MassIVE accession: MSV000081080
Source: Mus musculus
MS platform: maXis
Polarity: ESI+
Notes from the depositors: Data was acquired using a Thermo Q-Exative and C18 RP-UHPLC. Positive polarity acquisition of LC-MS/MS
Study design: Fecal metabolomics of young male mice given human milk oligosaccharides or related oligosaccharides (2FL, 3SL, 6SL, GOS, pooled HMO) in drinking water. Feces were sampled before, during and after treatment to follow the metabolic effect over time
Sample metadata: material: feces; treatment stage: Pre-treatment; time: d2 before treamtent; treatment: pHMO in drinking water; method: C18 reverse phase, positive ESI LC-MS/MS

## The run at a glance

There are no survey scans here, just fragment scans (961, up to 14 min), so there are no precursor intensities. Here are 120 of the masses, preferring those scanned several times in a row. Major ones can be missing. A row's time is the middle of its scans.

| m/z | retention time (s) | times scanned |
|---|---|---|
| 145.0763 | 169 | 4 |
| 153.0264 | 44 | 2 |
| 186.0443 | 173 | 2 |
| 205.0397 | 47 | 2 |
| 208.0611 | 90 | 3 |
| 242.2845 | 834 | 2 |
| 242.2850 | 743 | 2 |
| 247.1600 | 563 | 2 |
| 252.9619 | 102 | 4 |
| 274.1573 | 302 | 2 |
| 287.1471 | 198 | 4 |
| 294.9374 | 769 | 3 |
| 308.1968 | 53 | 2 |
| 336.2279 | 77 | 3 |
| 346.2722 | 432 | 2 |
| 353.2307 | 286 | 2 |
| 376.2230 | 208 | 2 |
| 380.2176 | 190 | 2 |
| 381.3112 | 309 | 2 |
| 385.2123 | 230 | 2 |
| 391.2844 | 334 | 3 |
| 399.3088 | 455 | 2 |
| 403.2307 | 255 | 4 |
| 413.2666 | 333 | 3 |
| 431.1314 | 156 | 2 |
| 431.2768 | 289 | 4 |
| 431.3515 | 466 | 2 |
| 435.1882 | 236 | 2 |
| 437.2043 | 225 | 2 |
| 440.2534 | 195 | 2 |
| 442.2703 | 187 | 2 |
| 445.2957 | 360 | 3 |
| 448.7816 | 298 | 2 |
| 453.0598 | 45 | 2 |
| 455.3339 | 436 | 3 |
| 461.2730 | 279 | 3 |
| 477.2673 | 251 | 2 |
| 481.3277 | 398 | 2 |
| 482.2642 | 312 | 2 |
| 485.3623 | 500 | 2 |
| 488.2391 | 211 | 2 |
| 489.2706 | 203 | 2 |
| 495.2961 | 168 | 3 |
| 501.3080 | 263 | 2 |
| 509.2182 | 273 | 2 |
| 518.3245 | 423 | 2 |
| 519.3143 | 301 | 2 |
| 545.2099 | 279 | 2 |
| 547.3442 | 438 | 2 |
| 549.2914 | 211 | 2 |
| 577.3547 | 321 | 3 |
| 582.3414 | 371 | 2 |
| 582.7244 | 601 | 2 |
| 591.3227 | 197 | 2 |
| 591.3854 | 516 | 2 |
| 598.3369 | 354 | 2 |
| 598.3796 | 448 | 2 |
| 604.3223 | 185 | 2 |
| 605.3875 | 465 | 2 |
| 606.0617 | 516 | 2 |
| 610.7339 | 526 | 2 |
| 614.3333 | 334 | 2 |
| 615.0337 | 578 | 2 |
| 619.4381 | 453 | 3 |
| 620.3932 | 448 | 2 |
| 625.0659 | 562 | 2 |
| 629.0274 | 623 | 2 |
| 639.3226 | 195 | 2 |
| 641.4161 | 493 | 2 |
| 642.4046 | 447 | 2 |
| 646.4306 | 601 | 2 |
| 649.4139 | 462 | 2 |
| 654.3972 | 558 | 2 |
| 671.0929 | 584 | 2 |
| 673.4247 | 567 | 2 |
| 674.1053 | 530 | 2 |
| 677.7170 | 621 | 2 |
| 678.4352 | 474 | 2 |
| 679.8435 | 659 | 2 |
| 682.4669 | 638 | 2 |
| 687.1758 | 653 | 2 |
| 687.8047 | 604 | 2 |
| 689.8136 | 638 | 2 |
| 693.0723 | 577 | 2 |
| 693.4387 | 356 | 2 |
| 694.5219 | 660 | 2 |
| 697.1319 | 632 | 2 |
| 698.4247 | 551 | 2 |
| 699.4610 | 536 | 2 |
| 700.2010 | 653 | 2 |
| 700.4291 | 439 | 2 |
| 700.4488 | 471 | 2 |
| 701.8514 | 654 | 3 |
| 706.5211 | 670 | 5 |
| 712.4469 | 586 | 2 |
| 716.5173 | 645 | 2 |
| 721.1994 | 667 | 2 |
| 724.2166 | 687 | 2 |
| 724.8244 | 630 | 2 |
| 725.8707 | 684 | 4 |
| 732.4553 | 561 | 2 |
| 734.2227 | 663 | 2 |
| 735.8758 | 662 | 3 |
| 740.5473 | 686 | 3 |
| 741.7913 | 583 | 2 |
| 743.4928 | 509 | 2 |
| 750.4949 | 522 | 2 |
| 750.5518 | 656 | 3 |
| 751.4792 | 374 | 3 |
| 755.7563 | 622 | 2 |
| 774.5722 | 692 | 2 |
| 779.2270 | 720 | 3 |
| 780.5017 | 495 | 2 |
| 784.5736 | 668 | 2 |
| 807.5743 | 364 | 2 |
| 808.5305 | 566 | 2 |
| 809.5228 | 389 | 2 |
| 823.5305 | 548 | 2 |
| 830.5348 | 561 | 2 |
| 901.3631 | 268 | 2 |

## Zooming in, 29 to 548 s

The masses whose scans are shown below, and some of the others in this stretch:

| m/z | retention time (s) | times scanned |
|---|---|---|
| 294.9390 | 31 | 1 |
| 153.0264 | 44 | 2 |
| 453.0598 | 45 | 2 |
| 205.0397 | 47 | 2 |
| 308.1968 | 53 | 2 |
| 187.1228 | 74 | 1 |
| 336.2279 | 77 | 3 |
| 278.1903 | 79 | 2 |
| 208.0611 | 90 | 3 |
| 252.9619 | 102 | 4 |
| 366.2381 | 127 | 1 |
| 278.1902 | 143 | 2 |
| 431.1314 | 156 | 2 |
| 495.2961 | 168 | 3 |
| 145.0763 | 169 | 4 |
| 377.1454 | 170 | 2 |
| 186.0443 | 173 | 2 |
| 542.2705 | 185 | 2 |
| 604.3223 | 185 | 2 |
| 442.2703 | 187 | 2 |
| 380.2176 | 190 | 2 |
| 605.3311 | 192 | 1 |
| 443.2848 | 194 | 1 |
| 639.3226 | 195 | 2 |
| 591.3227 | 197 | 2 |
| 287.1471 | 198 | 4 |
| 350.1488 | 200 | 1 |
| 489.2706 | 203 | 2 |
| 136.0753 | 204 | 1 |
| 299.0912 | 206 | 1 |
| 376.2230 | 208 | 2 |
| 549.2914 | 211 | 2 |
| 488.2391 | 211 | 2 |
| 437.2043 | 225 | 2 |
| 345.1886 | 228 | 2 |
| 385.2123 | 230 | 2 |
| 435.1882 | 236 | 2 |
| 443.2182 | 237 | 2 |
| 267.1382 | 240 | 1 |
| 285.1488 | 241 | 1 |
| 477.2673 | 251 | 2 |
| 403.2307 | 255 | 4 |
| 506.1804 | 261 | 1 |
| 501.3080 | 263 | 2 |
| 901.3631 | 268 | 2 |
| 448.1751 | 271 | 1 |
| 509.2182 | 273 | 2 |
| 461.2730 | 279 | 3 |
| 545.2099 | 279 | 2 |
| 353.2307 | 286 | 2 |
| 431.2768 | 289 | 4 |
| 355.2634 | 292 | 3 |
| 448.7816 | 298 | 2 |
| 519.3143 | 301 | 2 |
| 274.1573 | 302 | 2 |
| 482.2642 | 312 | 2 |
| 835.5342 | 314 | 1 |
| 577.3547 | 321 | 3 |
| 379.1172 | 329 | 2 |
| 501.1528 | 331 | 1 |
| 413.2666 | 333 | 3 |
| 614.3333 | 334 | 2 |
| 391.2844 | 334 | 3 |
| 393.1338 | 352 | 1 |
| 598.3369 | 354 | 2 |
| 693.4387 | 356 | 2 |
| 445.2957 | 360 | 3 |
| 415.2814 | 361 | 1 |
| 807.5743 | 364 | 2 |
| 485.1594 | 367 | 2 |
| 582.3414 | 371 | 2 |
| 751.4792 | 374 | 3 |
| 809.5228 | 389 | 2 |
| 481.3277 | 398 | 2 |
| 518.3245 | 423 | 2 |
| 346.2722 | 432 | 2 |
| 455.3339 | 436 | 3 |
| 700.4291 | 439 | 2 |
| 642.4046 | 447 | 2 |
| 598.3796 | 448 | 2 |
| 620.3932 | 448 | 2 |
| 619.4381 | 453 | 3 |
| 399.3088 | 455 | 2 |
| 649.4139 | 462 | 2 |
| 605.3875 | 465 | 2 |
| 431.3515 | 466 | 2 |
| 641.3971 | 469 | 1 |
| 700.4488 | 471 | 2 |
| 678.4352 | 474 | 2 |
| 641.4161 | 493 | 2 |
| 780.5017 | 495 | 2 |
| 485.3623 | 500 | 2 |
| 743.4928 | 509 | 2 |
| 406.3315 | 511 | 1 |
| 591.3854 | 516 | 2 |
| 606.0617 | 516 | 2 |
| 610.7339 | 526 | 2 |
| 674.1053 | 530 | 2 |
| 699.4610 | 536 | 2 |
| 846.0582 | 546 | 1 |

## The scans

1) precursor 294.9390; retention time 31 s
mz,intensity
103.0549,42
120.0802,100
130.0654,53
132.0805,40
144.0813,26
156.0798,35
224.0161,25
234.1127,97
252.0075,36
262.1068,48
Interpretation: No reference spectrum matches. Formula: undetermined.

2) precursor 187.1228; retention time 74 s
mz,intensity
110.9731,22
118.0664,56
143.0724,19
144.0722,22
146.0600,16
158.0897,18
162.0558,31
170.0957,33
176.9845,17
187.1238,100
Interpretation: C12H15N2+; most likely C12H14N2 as [M+H]+. No structure assigned. Much of the strong signal is not assigned to this ion.

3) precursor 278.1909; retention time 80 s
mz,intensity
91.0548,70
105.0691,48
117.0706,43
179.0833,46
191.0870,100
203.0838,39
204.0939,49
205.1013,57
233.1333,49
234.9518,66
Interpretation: Composition C20H24N+; not identified further. Class: Dibenzocycloheptenes.
Peak formulas, by exact mass: 233.1333 C18H17+ (loss of C2H7N); 205.1013 C16H13+ (loss of C4H11N); 204.0939 C16H12+•; 191.0870 C15H11+ (loss of C5H13N); 117.0706 C9H9+ (loss of C11H15N); 105.0691 C8H9+ (loss of C12H15N); 91.0548 C7H7+ (loss of C13H17N)

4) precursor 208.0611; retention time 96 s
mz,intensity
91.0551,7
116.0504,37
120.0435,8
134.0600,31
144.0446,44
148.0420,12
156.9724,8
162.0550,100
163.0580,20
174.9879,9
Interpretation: C10H10NO4+; most likely C10H9NO4 as [M+H]+. No structure assigned. Class: Indoles and derivatives.
Possible structures for C10H9NO4 [M+H]+ (probability): 2-(7-hydroxy-2-oxo-1,3-dihydroindol-3-yl)acetic acid, O=C(O)CC1C(=O)Nc2c(O)cccc21 (0.14); 2-(6-hydroxy-2-oxo-1,3-dihydroindol-3-yl)acetic acid, O=C(O)CC1C(=O)Nc2cc(O)ccc21 (0.05); 2-(5-hydroxy-2-oxo-1,3-dihydroindol-3-yl)acetic acid, O=C(O)CC1C(=O)Nc2ccc(O)cc21 (in silico) (0.03); something else (0.78)
Peak formulas, by exact mass: 162.0550 C9H8NO2+ (loss of CH2O2); 144.0446 C9H6NO+ (loss of CH2O2 + H2O); 134.0600 C8H8NO+ (loss of C2H2O3); 120.0435 C7H6NO+ (loss of C3H4O3); 116.0504 C8H6N+ (loss of C2H4O4); 91.0551 C7H7+ (loss of C3H3NO4)

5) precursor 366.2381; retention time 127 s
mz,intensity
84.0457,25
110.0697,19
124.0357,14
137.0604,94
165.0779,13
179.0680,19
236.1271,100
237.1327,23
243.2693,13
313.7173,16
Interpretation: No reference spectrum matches. Formula: undetermined. Small ions: 84.0457 C4H6NO+. Possible markers: 84.0457 (glutamate or glutamine fragment).

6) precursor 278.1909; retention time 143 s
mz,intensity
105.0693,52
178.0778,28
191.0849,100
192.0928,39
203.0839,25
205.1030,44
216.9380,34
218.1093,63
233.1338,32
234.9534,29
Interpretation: Composition C20H24N+; not identified further. Class: Dibenzocycloheptenes.
Peak formulas, by exact mass: 233.1338 C18H17+ (loss of C2H7N); 218.1093 C17H14+•; 205.1030 C16H13+ (loss of C4H11N); 192.0928 C15H12+•; 191.0849 C15H11+ (loss of C5H13N); 178.0778 C14H10+•; 105.0693 C8H9+ (loss of C12H15N)

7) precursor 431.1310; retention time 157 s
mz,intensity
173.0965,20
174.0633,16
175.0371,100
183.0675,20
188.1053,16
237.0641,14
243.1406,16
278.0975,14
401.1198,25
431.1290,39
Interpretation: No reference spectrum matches. Formula: undetermined. Neutral losses: CH2O to 401.1198.

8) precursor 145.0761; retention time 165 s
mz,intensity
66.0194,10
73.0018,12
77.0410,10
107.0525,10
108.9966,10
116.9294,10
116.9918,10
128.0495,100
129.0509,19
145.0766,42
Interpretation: C9H9N2+; most likely C9H8N2 as [M+H]+. No structure assigned.
Possible structures for C9H8N2 [M+H]+ (probability): 4-Aminoquinoline, Nc1ccnc2ccccc12 (0.10); 3-Aminoquinoline, Nc1cnc2ccccc2c1 (0.06); 1H-pyrrolo[2,3-d]azocine, C1=CN=CC=c2[nH]ccc2=C1 (0.05); something else (0.79)
Peak formulas, by exact mass: 145.0766 C9H9N2+ (precursor); 128.0495 C9H6N+ (loss of NH3)

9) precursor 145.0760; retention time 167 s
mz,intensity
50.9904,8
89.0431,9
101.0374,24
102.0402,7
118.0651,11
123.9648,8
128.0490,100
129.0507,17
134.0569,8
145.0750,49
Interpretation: C9H9N2+; most likely C9H8N2 as [M+H]+. No structure assigned.
Possible structures for C9H8N2 [M+H]+ (probability): 2-aminoquinoline, Nc1ccc2ccccc2n1 (0.46); 8-Aminoquinoline, Nc1cccc2cccnc12 (0.10); 4-Aminoquinoline, Nc1ccnc2ccccc12 (0.10); something else (0.34)
Peak formulas, by exact mass: 145.0750 C9H9N2+ (precursor); 128.0490 C9H6N+ (loss of NH3); 118.0651 C8H8N+ (loss of HCN)

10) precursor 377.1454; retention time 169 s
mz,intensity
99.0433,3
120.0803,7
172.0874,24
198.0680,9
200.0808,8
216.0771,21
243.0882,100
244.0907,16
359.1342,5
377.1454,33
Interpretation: C17H20N4O6, [M+H]+: Riboflavin or an isomer (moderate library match). Cc1cc2nc3c(=O)[nH]c(=O)nc-3n(CC(O)C(O)C(O)CO)c2cc1C. Compound class: Organoheterocyclic compounds / Pteridines and derivatives.
Peak formulas, by exact mass: 377.1454 C17H21N4O6+ (precursor); 216.0771 C11H10N3O2+ (loss of C6H11NO4); 172.0874 C10H10N3+

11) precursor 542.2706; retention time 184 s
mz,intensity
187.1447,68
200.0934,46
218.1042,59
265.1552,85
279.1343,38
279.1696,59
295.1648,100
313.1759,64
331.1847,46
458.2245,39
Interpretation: C25H40N3O10+; most likely C25H39N3O10 as [M+H]+. No structure assigned. Class: Carboxylic acids and derivatives.
Possible structures for C25H39N3O10 [M+H]+ (probability): CC(C)CC(NC(=O)C(NCC(=O)C(O)C(O)C(O)CO)C(C)O)C(=O)NC(Cc1ccccc1)C(=O)O (in silico) (0.18); CCC(C)C(NC(=O)C(NCC(=O)C(O)C(O)C(O)CO)C(C)O)C(=O)NC(Cc1ccccc1)C(=O)O (in silico) (0.03); something else (0.79)
Peak formulas, by exact mass: 458.2245 C21H34N2O9+•; 313.1759 C15H25N2O5+; 295.1648 C15H23N2O4+; 279.1696 C15H23N2O3+; 279.1343 C14H19N2O4+; 265.1552 C14H21N2O3+; 218.1042 C9H16NO5+; 200.0934 C9H14NO4+; 187.1447 C9H19N2O2+

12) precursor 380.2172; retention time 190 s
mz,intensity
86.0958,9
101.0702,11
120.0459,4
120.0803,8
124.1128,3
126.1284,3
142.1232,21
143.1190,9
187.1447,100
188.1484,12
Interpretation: C19H30N3O5+; most likely C19H29N3O5 as [M+H]+. No structure assigned. Class: Polypeptides.
Possible structures for C19H29N3O5 [M+H]+ (probability): Thr-Ile-Phe, CCC(C)C(NC(=O)C(N)C(C)O)C(=O)NC(Cc1ccccc1)C(=O)O (0.44); Thr-Leu-Phe, CC(C)CC(NC(=O)C(N)C(C)O)C(=O)NC(Cc1ccccc1)C(=O)O (0.07); something else (0.49)
Peak formulas, by exact mass: 187.1447 C9H19N2O2+ (loss of C10H11NO3); 143.1190 C7H15N2O+; 142.1232 C8H16NO+; 120.0803 C8H10N+; 101.0702 C4H9N2O+; 86.0958 C5H12N+

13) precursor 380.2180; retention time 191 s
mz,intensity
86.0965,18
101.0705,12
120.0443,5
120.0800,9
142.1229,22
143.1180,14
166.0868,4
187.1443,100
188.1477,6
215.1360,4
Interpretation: C19H30N3O5+; most likely C19H29N3O5 as [M+H]+. No structure assigned. Class: Polypeptides.
Possible structures for C19H29N3O5 [M+H]+ (probability): Thr-Ile-Phe, CCC(C)C(NC(=O)C(N)C(C)O)C(=O)NC(Cc1ccccc1)C(=O)O (0.44); Thr-Leu-Phe, CC(C)CC(NC(=O)C(N)C(C)O)C(=O)NC(Cc1ccccc1)C(=O)O (0.07); something else (0.49)
Peak formulas, by exact mass: 187.1443 C9H19N2O2+ (loss of C10H11NO3); 166.0868 C9H12NO2+; 143.1180 C7H15N2O+; 142.1229 C8H16NO+; 120.0800 C8H10N+; 120.0443 C7H6NO+; 101.0705 C4H9N2O+; 86.0965 C5H12N+

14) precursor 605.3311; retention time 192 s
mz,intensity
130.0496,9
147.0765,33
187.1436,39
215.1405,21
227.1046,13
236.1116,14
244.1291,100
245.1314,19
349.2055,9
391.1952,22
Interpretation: C29H45N6O8+; most likely C29H44N6O8 as [M+H]+. No structure assigned. Class: Polypeptides.
Possible structures for C29H44N6O8 [M+H]+ (probability): CCC(C)C(NC(=O)C(N)C(C)O)C(=O)NC(Cc1ccccc1)C(=O)N1CCCC1C(=O)NC(CCC(N)=O)C(=O)O (in silico) (0.11); something else (0.89)
Peak formulas, by exact mass: 391.1952 C14H27N6O7+; 349.2055 C21H25N4O+; 244.1291 C10H18N3O4+; 215.1405 C10H19N2O3+; 147.0765 C5H11N2O3+; 130.0496 C5H8NO3+

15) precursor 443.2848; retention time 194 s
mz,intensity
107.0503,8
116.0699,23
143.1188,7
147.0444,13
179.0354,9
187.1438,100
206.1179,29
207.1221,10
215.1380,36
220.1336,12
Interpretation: C21H39N4O6+; most likely C21H38N4O6 as [M+H]+. No structure assigned.
Possible structures for C21H38N4O6 [M+H]+ (probability): CCC(C)C(NC(=O)C(N)C(C)O)C(=O)NC(CC(C)C)C(=O)N1CCCC1C(=O)O (in silico) (0.05); CCC(C)C(NC(=O)C(CC(C)C)NC(=O)C(N)C(C)O)C(=O)N1CCCC1C(=O)O (in silico) (0.04); CC(C)CC(NC(=O)C(N)C(C)O)C(=O)NC(CC(C)C)C(=O)N1CCCC1C(=O)O (in silico) (0.04); something else (0.87)
Peak formulas, by exact mass: 220.1336 C13H18NO2+; 215.1380 C10H19N2O3+; 206.1179 C12H16NO2+; 187.1438 C9H19N2O2+; 147.0444 C9H7O2+; 143.1188 C7H15N2O+; 107.0503 C7H7O+

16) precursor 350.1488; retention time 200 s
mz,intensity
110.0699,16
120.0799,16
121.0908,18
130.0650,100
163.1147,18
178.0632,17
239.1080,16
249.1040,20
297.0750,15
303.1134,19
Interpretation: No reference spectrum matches. Formula: undetermined.

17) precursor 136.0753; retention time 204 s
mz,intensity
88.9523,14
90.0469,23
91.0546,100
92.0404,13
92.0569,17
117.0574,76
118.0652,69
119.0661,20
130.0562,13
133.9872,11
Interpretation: Composition C8H10NO+; not identified further.
Peak formulas, by exact mass: 118.0652 C8H8N+ (loss of H2O); 117.0574 C8H7N+•; 91.0546 C7H7+ (loss of CH3NO); 90.0469 C7H6+•

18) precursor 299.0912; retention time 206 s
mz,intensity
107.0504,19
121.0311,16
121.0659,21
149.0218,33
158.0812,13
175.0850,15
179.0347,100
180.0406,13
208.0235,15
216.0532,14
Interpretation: Best ion formula, uncertain: C17H15O5+. Much of the strong signal is not assigned to this ion.

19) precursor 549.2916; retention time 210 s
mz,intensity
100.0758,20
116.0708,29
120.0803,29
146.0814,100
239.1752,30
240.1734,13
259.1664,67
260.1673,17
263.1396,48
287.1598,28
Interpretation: C27H41N4O8+; most likely C27H40N4O8 as [M+H]+. No structure assigned.
Peak formulas, by exact mass: 287.1598 C13H23N2O5+; 263.1396 C14H19N2O3+; 259.1664 C12H23N2O4+; 239.1752 C13H23N2O2+; 146.0814 C6H12NO3+; 120.0803 C8H10N+; 116.0708 C5H10NO2+; 100.0758 C5H10NO+

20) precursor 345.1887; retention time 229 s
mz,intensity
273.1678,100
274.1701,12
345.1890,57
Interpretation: C15H30NaO7+; most likely C15H30O7 as [M+Na]+. No structure assigned.
Possible structures for C15H30O7 [M+Na]+ (probability): CC(O)COC(C)COC(C)COC(C)COCCC(=O)O (0.22); CC(O)COC(C)COC(C)COC(C)COC(C)C(=O)O (in silico) (0.12); CCCCOCCOCCOCCOCCOCCC(=O)O (0.07); something else (0.59)
Peak formulas, by exact mass: 345.1890 C15H30NaO7+ (precursor); 273.1678 C12H26NaO5+ (loss of C3H4O2)

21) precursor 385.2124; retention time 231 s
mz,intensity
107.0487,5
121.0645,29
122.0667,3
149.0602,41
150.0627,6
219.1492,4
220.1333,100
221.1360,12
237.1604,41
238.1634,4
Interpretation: Composition C22H29N2O4+; not identified further.
Peak formulas, by exact mass: 237.1604 C13H21N2O2+ (loss of C9H8O2); 220.1333 C13H18NO2+ (loss of C9H11NO2); 219.1492 C13H19N2O+ (loss of C9H10O3); 149.0602 C9H9O2+; 121.0645 C8H9O+; 107.0487 C7H7O+

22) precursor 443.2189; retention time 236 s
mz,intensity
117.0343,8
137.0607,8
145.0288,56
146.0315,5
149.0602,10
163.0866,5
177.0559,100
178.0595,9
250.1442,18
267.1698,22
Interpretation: Level 3: related to the [M+H]+ ion of Diferuloyl putrescine, COc1cc(C=CC(=O)NCCCCNC(=O)C=Cc2ccc(O)c(OC)c2)ccc1O, with +H2 (+2.0157 Da). Likely C24H30N2O6, observed as [M+H]+. The formula is firmer than the structure.
Peak formulas, by exact mass: 267.1698 C14H23N2O3+ (loss of C10H8O3); 250.1442 C14H20NO3+ (loss of C10H11NO3); 177.0559 C10H9O3+; 149.0602 C9H9O2+; 145.0288 C9H5O2+; 117.0343 C8H5O+

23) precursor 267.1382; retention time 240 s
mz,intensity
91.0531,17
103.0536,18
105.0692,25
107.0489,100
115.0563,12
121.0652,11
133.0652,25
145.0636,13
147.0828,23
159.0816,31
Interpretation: Composition C18H19O2+; not identified further.
Possible structures for C18H18O2 [M+H]+ (probability): 4-[(1Z)-3-(4-hydroxyphenyl)-3-methylpenta-1,4-dienyl]phenol, C=CC(C)(C=Cc1ccc(O)cc1)c1ccc(O)cc1 (0.07); conocarpan, CC=Cc1ccc2c(c1)C(C)C(c1ccc(O)cc1)O2 (0.05); something else (0.88)
Peak formulas, by exact mass: 159.0816 C11H11O+ (loss of C7H8O); 133.0652 C9H9O+ (loss of C9H10O); 121.0652 C8H9O+ (loss of C10H10O); 107.0489 C7H7O+ (loss of C11H12O); 105.0692 C8H9+ (loss of C10H10O2); 103.0536 C8H7+ (loss of C10H12O2)

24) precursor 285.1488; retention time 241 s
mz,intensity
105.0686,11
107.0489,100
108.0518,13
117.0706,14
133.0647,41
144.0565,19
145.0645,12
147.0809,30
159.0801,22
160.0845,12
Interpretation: Composition C18H21O3+; not identified further.
Peak formulas, by exact mass: 159.0801 C11H11O+ (loss of C7H10O2); 147.0809 C10H11O+ (loss of C8H10O2); 145.0645 C10H9O+ (loss of C8H12O2); 144.0565 C10H8O+•; 133.0647 C9H9O+ (loss of C9H12O2); 117.0706 C9H9+ (loss of C9H12O3); 107.0489 C7H7O+ (loss of C11H14O2)

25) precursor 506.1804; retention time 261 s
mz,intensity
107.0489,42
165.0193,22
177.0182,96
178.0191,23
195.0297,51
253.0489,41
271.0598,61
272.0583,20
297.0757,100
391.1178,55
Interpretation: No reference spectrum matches. Formula: undetermined.

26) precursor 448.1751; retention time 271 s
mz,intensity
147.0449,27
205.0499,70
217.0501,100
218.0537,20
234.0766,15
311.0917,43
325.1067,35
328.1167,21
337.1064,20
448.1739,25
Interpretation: C26H26NO6+; most likely C26H25NO6 as [M+H]+. No structure assigned.
Peak formulas, by exact mass: 448.1739 C26H26NO6+ (precursor); 337.1064 C20H17O5+ (loss of C6H9NO); 328.1167 C18H18NO5+ (loss of C8H8O); 325.1067 C19H17O5+ (loss of C7H9NO); 311.0917 C18H15O5+ (loss of C8H11NO); 234.0766 C12H12NO4+; 217.0501 C12H9O4+; 205.0499 C11H9O4+; 147.0449 C9H7O2+

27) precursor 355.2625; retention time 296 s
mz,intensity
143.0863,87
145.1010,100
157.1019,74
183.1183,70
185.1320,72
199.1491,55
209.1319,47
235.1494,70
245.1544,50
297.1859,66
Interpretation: Composition C24H35O2+; not identified further. Possibly formed in the source.
Peak formulas, by exact mass: 297.1859 C20H25O2+ (loss of C4H10); 245.1544 C16H21O2+ (loss of C8H14); 209.1319 C16H17+ (loss of C8H18O2); 199.1491 C15H19+ (loss of C9H16O2); 185.1320 C14H17+ (loss of C10H18O2); 183.1183 C14H15+ (loss of C10H20O2); 157.1019 C12H13+ (loss of C12H22O2); 145.1010 C11H13+; 143.0863 C11H11+

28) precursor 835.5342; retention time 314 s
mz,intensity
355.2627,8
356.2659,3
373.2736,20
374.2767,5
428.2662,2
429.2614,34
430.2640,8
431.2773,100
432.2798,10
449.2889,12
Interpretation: Best ion formula, uncertain: C48H76NaO10+. This ion alone may not settle the call.

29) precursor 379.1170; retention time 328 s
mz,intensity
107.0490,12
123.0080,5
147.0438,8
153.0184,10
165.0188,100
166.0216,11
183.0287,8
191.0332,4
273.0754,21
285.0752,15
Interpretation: C22H19O6+; most likely C22H18O6 as [M+H]+. No structure assigned. Class: Diarylheptanoids.
Peak formulas, by exact mass: 285.0752 C16H13O5+ (loss of C6H6O); 273.0754 C15H13O5+ (loss of C7H6O); 191.0332 C10H7O4+ (loss of C12H12O2); 183.0287 C8H7O5+ (loss of C14H12O); 165.0188 C8H5O4+; 153.0184 C7H5O4+; 147.0438 C9H7O2+; 107.0490 C7H7O+

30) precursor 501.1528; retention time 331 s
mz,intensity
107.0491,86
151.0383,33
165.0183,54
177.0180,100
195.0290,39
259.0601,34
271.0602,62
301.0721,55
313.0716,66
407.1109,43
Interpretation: C29H25O8+; most likely C29H24O8 as [M+H]+. No structure assigned. Class: Diarylheptanoids.
Possible structures for C29H24O8 [M+H]+ (probability): gericudranin D, O=C1c2c(O)c(Cc3ccc(O)cc3)c(O)c(Cc3ccc(O)cc3)c2OC(c2ccc(O)cc2)C1O (0.13); something else (0.87)
Peak formulas, by exact mass: 407.1109 C23H19O7+ (loss of C6H6O); 313.0716 C17H13O6+ (loss of C12H12O2); 301.0721 C16H13O6+; 271.0602 C15H11O5+; 259.0601 C14H11O5+; 195.0290 C9H7O5+; 177.0180 C9H5O4+; 165.0183 C8H5O4+; 151.0383 C8H7O3+; 107.0491 C7H7O+

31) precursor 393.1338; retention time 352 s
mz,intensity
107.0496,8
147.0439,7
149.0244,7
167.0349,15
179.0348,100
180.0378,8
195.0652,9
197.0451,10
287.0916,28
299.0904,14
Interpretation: C23H21O6+; most likely C23H20O6 as [M+H]+. No structure assigned. Class: Diarylheptanoids.
Possible structures for C23H20O6 [M+H]+ (probability): COc1cc(O)c(Cc2ccccc2O)c(O)c1C(=O)C=Cc1ccc(O)cc1 (0.17); methylphelligrin A, COc1cc2c(c(O)c1Cc1ccccc1O)C(=O)CC(c1ccc(O)cc1)O2 (0.14); Methylphelligrin B, COc1cc(O)c2c(c1Cc1ccccc1O)OC(c1ccc(O)cc1)CC2=O (0.11); COc1cc(O)c(Cc2ccccc2O)c2c1C(=O)CC(c1ccc(O)cc1)O2 (in silico) (0.10); something else (0.48)
Peak formulas, by exact mass: 299.0904 C17H15O5+ (loss of C6H6O); 287.0916 C16H15O5+ (loss of C7H6O); 197.0451 C9H9O5+ (loss of C14H12O); 195.0652 C10H11O4+ (loss of C13H10O2); 179.0348 C9H7O4+; 167.0349 C8H7O4+; 149.0244 C8H5O3+; 147.0439 C9H7O2+; 107.0496 C7H7O+

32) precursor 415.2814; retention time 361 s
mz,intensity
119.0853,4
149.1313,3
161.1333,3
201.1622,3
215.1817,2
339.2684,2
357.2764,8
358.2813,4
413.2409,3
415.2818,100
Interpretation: Deoxycholic acid, CC(CCC(=O)O)C1CCC2C3CCC4CC(O)CCC4(C)C3CC(O)C12C or a close isomer (C24H40O4, [M+Na]+). Class: Steroids and steroid derivatives.
Possible structures for C24H40O4 [M+Na]+ (probability): Deoxycholic acid, CC(CCC(=O)O)C1CCC2C3CCC4CC(O)CCC4(C)C3CC(O)C12C (0.34); 1beta,3alpha-Dihydroxy-5beta-cholan-24-oic Acid, CC(CCC(=O)O)C1CCC2C3CCC4CC(O)CC(O)C4(C)C3CCC12C (0.13); ChenoDeoxyCholic acid, CC(CCC(=O)O)C1CCC2C3C(O)CC4CC(O)CCC4(C)C3CCC12C (0.09); CC(CCC(=O)O)C1CCC2C3CCC4CC(O)CCC4(C)C3C(O)CC12C (0.07); 11beta,12beta-Dihydroxy-5beta-cholan-24-oic Acid, CC(CCC(=O)O)C1CCC2C3CCC4CCCCC4(C)C3C(O)C(O)C12C (0.05); something else (0.32)
Peak formulas, by exact mass: 415.2818 C24H40NaO4+ (precursor); 357.2764 C22H38NaO2+ (loss of C2H2O2); 215.1817 C16H23+; 161.1333 C12H17+; 119.0853 C9H11+

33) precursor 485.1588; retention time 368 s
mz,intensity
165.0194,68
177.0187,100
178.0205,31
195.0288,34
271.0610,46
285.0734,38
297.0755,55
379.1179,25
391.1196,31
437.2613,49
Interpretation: C29H25O7+; most likely C29H24O7 as [M+H]+. No structure assigned.
Possible structures for C29H24O7 [M+H]+ (probability): O=C1CC(c2ccc(O)cc2)Oc2c(Cc3cccc(O)c3)c(O)c(Cc3ccccc3O)c(O)c21 (in silico) (0.07); O=C1c2c(O)c(Cc3ccc(O)cc3)c(O)c(Cc3ccc(O)cc3)c2OC(c2ccccc2)C1O (0.03); O=C1CC(c2ccc(O)cc2)Oc2c(Cc3ccccc3O)c(O)c(Cc3ccccc3O)c(O)c21 (in silico) (0.03); something else (0.87)
Peak formulas, by exact mass: 391.1196 C23H19O6+ (loss of C6H6O); 379.1179 C22H19O6+ (loss of C7H6O); 297.0755 C17H13O5+ (loss of C12H12O2); 271.0610 C15H11O5+; 195.0288 C9H7O5+; 177.0187 C9H5O4+; 165.0194 C8H5O4+

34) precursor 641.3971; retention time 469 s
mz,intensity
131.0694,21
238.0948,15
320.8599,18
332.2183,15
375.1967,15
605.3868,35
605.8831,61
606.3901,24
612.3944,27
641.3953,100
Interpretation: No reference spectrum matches. Formula: undetermined.

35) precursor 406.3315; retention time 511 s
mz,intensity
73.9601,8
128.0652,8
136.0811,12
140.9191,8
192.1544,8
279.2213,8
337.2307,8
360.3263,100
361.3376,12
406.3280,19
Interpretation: Composition C25H44NO3+; not identified further.
Peak formulas, by exact mass: 406.3280 C25H44NO3+ (precursor); 361.3376 C24H43NO+•; 360.3263 C24H42NO+ (loss of CH2O2)

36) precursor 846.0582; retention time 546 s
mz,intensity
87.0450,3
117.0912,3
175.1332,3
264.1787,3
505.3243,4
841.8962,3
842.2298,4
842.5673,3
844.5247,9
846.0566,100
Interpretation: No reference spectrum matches. Formula: undetermined. Small ions: 87.0450 C4H7O2+.

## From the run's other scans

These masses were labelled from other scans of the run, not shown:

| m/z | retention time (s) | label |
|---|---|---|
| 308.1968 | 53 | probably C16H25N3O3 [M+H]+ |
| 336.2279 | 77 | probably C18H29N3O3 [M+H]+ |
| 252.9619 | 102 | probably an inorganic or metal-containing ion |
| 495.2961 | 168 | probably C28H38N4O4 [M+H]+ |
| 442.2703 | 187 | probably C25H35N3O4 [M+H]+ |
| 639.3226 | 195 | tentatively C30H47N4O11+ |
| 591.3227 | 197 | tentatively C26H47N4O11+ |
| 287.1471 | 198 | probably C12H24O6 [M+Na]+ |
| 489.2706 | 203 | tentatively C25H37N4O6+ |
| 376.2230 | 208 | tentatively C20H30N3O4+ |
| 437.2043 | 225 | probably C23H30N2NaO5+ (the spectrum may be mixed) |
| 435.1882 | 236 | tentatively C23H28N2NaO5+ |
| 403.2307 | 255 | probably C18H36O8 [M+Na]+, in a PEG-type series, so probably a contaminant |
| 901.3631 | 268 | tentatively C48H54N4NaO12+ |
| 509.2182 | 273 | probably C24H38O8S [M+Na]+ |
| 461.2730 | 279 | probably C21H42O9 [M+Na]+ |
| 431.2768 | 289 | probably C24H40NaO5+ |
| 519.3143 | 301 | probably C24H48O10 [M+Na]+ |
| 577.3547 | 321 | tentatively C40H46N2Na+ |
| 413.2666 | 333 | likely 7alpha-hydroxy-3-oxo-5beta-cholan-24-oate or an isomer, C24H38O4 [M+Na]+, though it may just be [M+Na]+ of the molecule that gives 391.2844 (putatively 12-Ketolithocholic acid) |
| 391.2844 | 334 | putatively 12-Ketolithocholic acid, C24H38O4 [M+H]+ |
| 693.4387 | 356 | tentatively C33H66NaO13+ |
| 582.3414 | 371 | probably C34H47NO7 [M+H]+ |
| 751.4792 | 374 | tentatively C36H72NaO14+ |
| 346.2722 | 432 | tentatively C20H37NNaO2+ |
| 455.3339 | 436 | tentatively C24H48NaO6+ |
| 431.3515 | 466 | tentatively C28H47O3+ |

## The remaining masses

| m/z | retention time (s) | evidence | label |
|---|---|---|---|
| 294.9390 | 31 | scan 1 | unlabelled |
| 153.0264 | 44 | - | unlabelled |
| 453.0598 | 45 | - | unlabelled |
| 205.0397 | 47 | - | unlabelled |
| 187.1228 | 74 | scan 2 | probably C12H14N2 [M+H]+ (the spectrum may be mixed) |
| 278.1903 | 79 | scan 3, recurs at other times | C20H24N+ (perhaps background, or a peak's tail) |
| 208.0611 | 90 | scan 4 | probably C10H9NO4 [M+H]+ |
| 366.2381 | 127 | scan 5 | unlabelled |
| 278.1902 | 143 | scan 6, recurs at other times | C20H24N+ (perhaps background, or a peak's tail) |
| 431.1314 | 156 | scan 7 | unlabelled |
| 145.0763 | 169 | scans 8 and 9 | probably C9H8N2 [M+H]+ |
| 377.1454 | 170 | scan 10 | tentatively Riboflavin or an isomer, C17H20N4O6 [M+H]+ |
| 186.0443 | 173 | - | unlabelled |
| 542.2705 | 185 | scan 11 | probably C25H39N3O10 [M+H]+ |
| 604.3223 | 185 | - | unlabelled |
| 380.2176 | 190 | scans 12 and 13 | probably C19H29N3O5 [M+H]+ |
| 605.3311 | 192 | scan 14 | probably C29H44N6O8 [M+H]+ |
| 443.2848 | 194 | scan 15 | probably C21H38N4O6 [M+H]+ |
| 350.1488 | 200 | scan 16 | unlabelled |
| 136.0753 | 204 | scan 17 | C8H10NO+ |
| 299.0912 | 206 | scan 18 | tentatively C17H15O5+ (the spectrum may be mixed) |
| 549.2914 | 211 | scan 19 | probably C27H40N4O8 [M+H]+ |
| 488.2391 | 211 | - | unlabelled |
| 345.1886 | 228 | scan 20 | probably C15H30O7 [M+Na]+, in a PEG-type series, so probably a contaminant |
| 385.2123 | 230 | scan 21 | C22H29N2O4+ |
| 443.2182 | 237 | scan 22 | probably C24H30N2O6 [M+H]+ |
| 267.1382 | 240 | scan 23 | C18H19O2+ |
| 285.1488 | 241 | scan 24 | C18H21O3+ |
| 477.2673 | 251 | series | likely an ethoxylated polymer, one of a series 44.026 Da apart in neutral mass |
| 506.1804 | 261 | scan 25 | unlabelled |
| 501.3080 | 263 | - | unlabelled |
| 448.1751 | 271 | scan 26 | probably C26H25NO6 [M+H]+ |
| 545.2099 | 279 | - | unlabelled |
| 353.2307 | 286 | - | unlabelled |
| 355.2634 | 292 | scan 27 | C24H35O2+ |
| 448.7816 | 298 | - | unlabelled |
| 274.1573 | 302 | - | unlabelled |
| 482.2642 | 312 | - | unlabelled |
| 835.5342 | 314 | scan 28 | tentatively C48H76NaO10+ |
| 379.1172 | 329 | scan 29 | probably C22H18O6 [M+H]+ |
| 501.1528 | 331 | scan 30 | probably C29H24O8 [M+H]+ |
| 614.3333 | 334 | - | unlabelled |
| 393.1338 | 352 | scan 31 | probably C23H20O6 [M+H]+ |
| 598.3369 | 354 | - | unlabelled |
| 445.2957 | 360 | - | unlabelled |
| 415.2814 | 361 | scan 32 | Deoxycholic acid or an isomer, C24H40O4 [M+Na]+ |
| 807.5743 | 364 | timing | probably [2M+Na]+ of the molecule that gives 415.2814 (Deoxycholic acid or an isomer) |
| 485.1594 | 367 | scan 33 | probably C29H24O7 [M+H]+ |
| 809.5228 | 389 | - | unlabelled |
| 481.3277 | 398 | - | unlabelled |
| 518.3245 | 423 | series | likely an ethoxylated polymer, one of a series 44.026 Da apart in neutral mass |
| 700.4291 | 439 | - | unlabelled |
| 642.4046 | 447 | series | likely an ethoxylated polymer, one of a series 44.026 Da apart in neutral mass |
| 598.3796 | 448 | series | likely an ethoxylated polymer, one of a series 44.026 Da apart in neutral mass |
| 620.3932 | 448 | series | likely an ethoxylated polymer, one of a series 44.026 Da apart in neutral mass |
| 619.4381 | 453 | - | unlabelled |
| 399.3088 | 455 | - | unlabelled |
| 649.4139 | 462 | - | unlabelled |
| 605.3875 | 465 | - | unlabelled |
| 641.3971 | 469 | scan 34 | unlabelled |
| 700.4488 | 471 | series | likely an ethoxylated polymer, one of a series 44.026 Da apart in neutral mass |
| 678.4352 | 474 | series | likely an ethoxylated polymer, one of a series 44.026 Da apart in neutral mass |
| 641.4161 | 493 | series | likely an ethoxylated polymer, one of a series 44.026 Da apart in neutral mass |
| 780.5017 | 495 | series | likely an ethoxylated polymer, one of a series 44.026 Da apart in neutral mass |
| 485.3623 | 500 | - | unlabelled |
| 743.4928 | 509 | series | likely an ethoxylated polymer, one of a series 44.026 Da apart in neutral mass |
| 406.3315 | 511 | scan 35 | C25H44NO3+ |
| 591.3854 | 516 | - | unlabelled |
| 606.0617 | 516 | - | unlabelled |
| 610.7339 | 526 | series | likely an ethoxylated polymer, one of a series 44.026 Da apart in neutral mass |
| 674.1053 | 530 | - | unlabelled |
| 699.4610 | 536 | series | likely an ethoxylated polymer, one of a series 44.026 Da apart in neutral mass |
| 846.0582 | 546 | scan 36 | unlabelled |

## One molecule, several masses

- At 361 s, 2 masses probably come from one molecule, Deoxycholic acid or an isomer (C24H40O4): 415.2814 [M+Na]+ and 807.5743 [2M+Na]+.